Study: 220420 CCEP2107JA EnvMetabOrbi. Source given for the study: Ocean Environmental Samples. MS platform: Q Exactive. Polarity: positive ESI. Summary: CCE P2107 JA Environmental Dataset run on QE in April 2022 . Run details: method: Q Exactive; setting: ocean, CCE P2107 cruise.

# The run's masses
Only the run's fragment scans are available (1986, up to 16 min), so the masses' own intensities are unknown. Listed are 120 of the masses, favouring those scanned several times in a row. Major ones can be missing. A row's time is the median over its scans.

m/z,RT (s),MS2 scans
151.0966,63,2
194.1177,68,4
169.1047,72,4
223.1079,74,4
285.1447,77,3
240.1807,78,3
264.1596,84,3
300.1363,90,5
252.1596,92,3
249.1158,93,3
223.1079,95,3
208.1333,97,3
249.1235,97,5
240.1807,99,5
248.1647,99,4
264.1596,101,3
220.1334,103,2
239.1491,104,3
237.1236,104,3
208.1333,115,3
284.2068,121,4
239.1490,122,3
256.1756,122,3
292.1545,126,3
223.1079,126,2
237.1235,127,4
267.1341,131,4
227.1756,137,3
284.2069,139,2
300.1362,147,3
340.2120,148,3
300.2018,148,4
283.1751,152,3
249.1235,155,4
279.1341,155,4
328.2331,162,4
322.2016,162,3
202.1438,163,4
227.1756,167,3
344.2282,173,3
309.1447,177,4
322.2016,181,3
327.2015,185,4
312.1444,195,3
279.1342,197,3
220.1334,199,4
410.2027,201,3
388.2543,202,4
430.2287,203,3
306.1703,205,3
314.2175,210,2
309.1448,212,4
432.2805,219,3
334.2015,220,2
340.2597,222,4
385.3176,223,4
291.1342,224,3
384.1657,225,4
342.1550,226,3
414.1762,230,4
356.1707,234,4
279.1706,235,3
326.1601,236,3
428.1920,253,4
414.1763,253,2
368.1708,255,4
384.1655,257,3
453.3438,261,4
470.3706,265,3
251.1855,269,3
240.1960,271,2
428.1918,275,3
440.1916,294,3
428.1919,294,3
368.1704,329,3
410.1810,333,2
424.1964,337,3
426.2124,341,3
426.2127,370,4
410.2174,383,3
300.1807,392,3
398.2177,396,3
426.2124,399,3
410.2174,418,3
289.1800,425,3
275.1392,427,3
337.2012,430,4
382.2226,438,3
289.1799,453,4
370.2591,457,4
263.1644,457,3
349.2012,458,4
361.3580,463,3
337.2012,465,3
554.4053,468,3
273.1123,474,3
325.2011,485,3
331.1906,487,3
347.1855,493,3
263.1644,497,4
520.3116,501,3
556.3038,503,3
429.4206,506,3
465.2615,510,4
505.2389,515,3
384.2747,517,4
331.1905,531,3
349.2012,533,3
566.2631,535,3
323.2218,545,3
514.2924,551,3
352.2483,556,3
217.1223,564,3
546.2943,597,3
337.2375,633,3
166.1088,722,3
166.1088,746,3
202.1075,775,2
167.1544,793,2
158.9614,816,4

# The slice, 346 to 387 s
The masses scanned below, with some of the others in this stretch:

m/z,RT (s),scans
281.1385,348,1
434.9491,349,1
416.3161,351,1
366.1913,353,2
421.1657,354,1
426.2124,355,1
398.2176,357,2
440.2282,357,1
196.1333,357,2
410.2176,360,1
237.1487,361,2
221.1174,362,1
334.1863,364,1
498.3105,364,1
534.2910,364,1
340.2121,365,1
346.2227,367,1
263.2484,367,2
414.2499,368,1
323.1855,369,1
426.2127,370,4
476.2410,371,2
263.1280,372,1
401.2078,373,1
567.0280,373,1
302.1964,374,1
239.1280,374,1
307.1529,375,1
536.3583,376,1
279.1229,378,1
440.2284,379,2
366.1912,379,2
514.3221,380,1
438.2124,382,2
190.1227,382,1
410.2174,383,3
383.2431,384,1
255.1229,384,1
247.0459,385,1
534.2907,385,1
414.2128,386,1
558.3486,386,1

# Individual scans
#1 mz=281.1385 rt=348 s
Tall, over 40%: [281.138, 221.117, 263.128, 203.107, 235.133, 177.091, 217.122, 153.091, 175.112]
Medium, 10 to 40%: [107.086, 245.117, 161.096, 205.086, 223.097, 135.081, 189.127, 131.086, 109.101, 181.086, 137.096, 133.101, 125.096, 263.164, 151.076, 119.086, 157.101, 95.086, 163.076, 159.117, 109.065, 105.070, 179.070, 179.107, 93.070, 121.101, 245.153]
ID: Assigned ions: 263.128 C15H19O4+, 221.117 C13H17O3+, 203.107 C13H15O2+. Ion C15H21O5+, likely [M+H]+ of C15H20O5; structure open.

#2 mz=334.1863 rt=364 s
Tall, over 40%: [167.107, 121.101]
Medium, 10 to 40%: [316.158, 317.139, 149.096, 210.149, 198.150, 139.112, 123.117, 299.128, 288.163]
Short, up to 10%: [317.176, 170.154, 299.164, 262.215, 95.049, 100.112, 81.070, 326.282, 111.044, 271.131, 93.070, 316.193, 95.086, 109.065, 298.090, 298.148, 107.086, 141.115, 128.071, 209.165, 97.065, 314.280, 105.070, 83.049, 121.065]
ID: Assigned ions: 210.149 C12H20NO2+, 167.107 C10H15O2+, 149.096 C10H13O+. Ion C15H28NO7+, likely [M+NH4]+ of C15H24O7; structure open.

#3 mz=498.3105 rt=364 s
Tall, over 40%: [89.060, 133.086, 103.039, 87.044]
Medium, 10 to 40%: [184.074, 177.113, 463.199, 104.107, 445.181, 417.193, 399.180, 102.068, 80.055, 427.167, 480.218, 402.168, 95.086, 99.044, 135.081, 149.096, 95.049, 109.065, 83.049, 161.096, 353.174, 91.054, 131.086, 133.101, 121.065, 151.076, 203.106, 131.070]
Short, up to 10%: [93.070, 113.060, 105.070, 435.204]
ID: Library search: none. Candidate ion formulas, none certain: C23H50NO6P2+, score 0.12. Low-mass fragments fit 104.107 C5H14NO+, 103.039 C4H7O3+, 95.086 C7H11+, 89.060 C4H9O2+, 87.044 C4H7O2+. Possible markers: 104.107 (choline), 89.060 (polyethylene glycol unit).

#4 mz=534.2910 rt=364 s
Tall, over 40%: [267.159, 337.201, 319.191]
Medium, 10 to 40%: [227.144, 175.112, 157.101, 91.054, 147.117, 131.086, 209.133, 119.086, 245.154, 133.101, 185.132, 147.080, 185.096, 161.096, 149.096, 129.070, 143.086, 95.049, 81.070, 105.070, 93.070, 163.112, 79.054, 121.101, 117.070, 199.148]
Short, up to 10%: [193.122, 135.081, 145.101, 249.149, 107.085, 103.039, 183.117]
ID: Assigned product ions: 337.201 C19H29O5+, 267.159 C15H23O4+. Ion C25H44NO11+, likely [M+NH4]+ of C25H40O11; structure open.

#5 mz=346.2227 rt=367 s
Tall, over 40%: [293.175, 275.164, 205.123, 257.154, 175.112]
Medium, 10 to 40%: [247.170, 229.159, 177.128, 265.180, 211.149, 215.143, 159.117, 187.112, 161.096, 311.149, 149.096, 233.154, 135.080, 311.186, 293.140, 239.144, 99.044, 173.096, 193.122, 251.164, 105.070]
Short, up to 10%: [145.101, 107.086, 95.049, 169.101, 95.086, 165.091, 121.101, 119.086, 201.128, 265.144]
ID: Ion C17H32NO6+, likely [M+NH4]+ of C17H28O6; structure open.

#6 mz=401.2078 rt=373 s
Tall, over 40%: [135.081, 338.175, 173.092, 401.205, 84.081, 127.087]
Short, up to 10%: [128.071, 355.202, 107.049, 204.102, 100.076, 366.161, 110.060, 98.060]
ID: Assigned ions: 338.175 C21H24NO3+, 173.092 C7H13N2O3+, 135.081 C9H11O+, 128.071 C6H10NO2+, 127.087 C6H11N2O+, 84.081 C5H10N+. Ion C22H29N2O5+, likely [M+H]+ of C22H28N2O5; structure open.
Structure candidates for C22H28N2O5 [M+H]+, most likely first:
CC(C)(c1ccc(O)cc1)c1ccc(OC(=O)NCCCCC(N)C(=O)O)cc1 (in silico), p=21%
none of these, p=79%

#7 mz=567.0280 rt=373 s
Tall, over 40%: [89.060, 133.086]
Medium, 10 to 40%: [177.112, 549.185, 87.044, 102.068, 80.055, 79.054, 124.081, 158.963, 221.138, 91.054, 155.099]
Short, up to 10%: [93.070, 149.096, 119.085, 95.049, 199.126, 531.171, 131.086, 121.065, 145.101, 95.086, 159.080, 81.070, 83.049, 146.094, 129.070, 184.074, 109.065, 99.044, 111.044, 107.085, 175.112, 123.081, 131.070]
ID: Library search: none. No confident formula. Low-mass fragments fit 93.070 C7H9+, 91.054 C7H7+, 89.060 C4H9O2+, 87.044 C4H7O2+, 79.054 C6H7+. Possible markers: 89.060 (polyethylene glycol unit).

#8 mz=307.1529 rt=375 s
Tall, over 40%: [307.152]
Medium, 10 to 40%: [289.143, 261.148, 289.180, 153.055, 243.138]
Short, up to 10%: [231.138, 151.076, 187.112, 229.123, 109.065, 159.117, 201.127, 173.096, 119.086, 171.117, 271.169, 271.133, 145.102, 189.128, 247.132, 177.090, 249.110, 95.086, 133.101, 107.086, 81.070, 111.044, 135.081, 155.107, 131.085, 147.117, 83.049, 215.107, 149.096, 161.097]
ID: Ion C15H24NaO5+, likely [M+Na]+ of C15H24O5; structure open. Another ion of the same compound would help confirm this.

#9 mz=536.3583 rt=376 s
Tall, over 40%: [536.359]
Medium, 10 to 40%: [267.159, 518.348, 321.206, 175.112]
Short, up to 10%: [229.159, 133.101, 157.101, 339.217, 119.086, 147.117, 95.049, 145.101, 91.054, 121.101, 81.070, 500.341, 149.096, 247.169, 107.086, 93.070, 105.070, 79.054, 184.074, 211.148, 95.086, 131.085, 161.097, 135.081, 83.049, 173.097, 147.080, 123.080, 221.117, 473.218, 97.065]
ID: The ion is C30H50NO7+.

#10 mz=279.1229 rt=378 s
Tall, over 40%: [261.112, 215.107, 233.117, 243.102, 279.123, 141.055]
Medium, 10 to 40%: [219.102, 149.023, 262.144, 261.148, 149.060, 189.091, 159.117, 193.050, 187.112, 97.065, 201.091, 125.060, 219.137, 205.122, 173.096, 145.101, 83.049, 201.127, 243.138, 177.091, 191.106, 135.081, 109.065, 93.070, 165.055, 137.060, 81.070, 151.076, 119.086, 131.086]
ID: The ion is C15H19O5+.

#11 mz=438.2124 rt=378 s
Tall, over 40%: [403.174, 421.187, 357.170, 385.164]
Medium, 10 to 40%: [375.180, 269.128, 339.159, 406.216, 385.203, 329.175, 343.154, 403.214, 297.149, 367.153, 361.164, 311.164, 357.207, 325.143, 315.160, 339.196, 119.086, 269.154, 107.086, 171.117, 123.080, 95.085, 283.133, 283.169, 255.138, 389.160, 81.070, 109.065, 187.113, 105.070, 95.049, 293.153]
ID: Assigned product ions: 421.187 C22H29O8+, 385.164 C22H25O6+, 357.170 C21H25O5+. Ion C22H32NO8+, likely [M+NH4]+ of C22H28O8; structure open.

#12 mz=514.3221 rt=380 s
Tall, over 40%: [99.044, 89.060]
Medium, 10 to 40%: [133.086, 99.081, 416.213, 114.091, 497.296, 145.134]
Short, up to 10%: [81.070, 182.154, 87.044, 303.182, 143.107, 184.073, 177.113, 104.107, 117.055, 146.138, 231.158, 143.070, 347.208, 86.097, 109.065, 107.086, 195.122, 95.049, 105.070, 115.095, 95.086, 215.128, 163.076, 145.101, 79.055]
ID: Fragments: 416.213 C16H34NO11+, 99.081 C6H11O+, 99.044 C5H7O2+, 89.060 C4H9O2+. Ion C23H48NO11+, likely [M+NH4]+ of C23H44O11; structure open.

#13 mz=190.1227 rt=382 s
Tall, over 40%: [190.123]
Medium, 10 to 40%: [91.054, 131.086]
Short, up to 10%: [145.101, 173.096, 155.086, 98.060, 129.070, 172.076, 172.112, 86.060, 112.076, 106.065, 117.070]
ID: Ion C12H16NO+, likely [M+H]+ of C12H15NO; structure open.

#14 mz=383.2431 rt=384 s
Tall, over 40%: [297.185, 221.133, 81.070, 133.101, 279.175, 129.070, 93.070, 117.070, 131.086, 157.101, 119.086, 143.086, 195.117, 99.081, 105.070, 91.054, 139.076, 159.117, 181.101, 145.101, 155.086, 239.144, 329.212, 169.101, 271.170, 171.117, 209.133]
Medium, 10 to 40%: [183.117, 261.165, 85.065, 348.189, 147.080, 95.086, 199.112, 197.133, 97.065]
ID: Peaks explained: 297.185 C20H25O2+, 81.070 C6H9+. Ion C21H35O6+, likely [M+H]+ of C21H34O6; structure open.
Structure candidates for C21H34O6 [M+H]+, most likely first:
COC(=O)CCCC=CCC1C(O)CC(O)C1C=CC(O)CCCC(C)=O, p=10%
none of these, p=90%

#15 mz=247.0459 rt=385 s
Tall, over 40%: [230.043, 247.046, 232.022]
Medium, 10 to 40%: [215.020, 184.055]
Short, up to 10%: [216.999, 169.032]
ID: Assigned ions: 216.999 C8H9O3S2+, 215.020 C9H11O2S2+, 169.032 C8H9O2S+. Ion C10H15O3S2+, likely [M+H]+ of C10H14O3S2; structure open.

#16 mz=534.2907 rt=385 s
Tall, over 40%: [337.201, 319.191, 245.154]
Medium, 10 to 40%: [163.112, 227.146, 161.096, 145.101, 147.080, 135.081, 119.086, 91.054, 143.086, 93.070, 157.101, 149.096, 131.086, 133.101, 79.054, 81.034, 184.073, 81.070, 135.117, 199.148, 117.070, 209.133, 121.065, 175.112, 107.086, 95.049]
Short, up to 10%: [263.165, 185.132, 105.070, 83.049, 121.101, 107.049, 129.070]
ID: Peaks explained: 337.201 C19H29O5+, 245.154 C16H21O2+, 163.112 C11H15O+. Ion C25H44NO11+, likely [M+NH4]+ of C25H40O11; structure open.

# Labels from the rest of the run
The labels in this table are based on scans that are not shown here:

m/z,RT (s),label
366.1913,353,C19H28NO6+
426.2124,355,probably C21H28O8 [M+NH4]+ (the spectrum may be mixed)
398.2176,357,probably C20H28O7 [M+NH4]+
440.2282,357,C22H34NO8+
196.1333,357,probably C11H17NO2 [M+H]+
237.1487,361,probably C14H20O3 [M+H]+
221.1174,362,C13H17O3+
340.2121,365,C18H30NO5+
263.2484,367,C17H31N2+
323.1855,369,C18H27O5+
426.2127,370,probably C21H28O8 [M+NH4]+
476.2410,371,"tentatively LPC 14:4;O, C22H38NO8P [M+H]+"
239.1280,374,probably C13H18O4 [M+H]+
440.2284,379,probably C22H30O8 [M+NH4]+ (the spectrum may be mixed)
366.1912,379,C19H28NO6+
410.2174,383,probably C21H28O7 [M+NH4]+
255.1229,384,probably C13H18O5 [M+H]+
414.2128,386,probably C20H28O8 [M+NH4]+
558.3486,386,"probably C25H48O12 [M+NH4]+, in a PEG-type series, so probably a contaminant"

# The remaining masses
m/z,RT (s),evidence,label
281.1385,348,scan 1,probably C15H20O5 [M+H]+
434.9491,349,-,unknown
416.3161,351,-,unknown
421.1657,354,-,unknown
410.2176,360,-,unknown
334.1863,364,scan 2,probably C15H24O7 [M+NH4]+
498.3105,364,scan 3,unknown
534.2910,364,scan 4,probably C25H40O11 [M+NH4]+
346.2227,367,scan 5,probably C17H28O6 [M+NH4]+
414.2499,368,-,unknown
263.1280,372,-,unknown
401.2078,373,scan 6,probably C22H28N2O5 [M+H]+
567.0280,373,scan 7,unknown
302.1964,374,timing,probably [M+NH4]+ of the molecule that gives 307.1529 (C15H24O5)
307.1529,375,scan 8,probably C15H24O5 [M+Na]+
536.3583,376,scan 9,C30H50NO7+
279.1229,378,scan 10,C15H19O5+
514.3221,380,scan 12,"probably C23H44O11 [M+NH4]+, in a PEG-type series, so probably a contaminant"
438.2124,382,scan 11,probably C22H28O8 [M+NH4]+
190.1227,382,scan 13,probably C12H15NO [M+H]+
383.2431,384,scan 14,probably C21H34O6 [M+H]+
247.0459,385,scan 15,probably C10H14O3S2 [M+H]+
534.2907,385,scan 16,probably C25H40O11 [M+NH4]+

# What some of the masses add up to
- At 375 s, 2 masses probably come from one molecule, C15H24O5: 307.1529 [M+Na]+ and 302.1964 [M+NH4]+.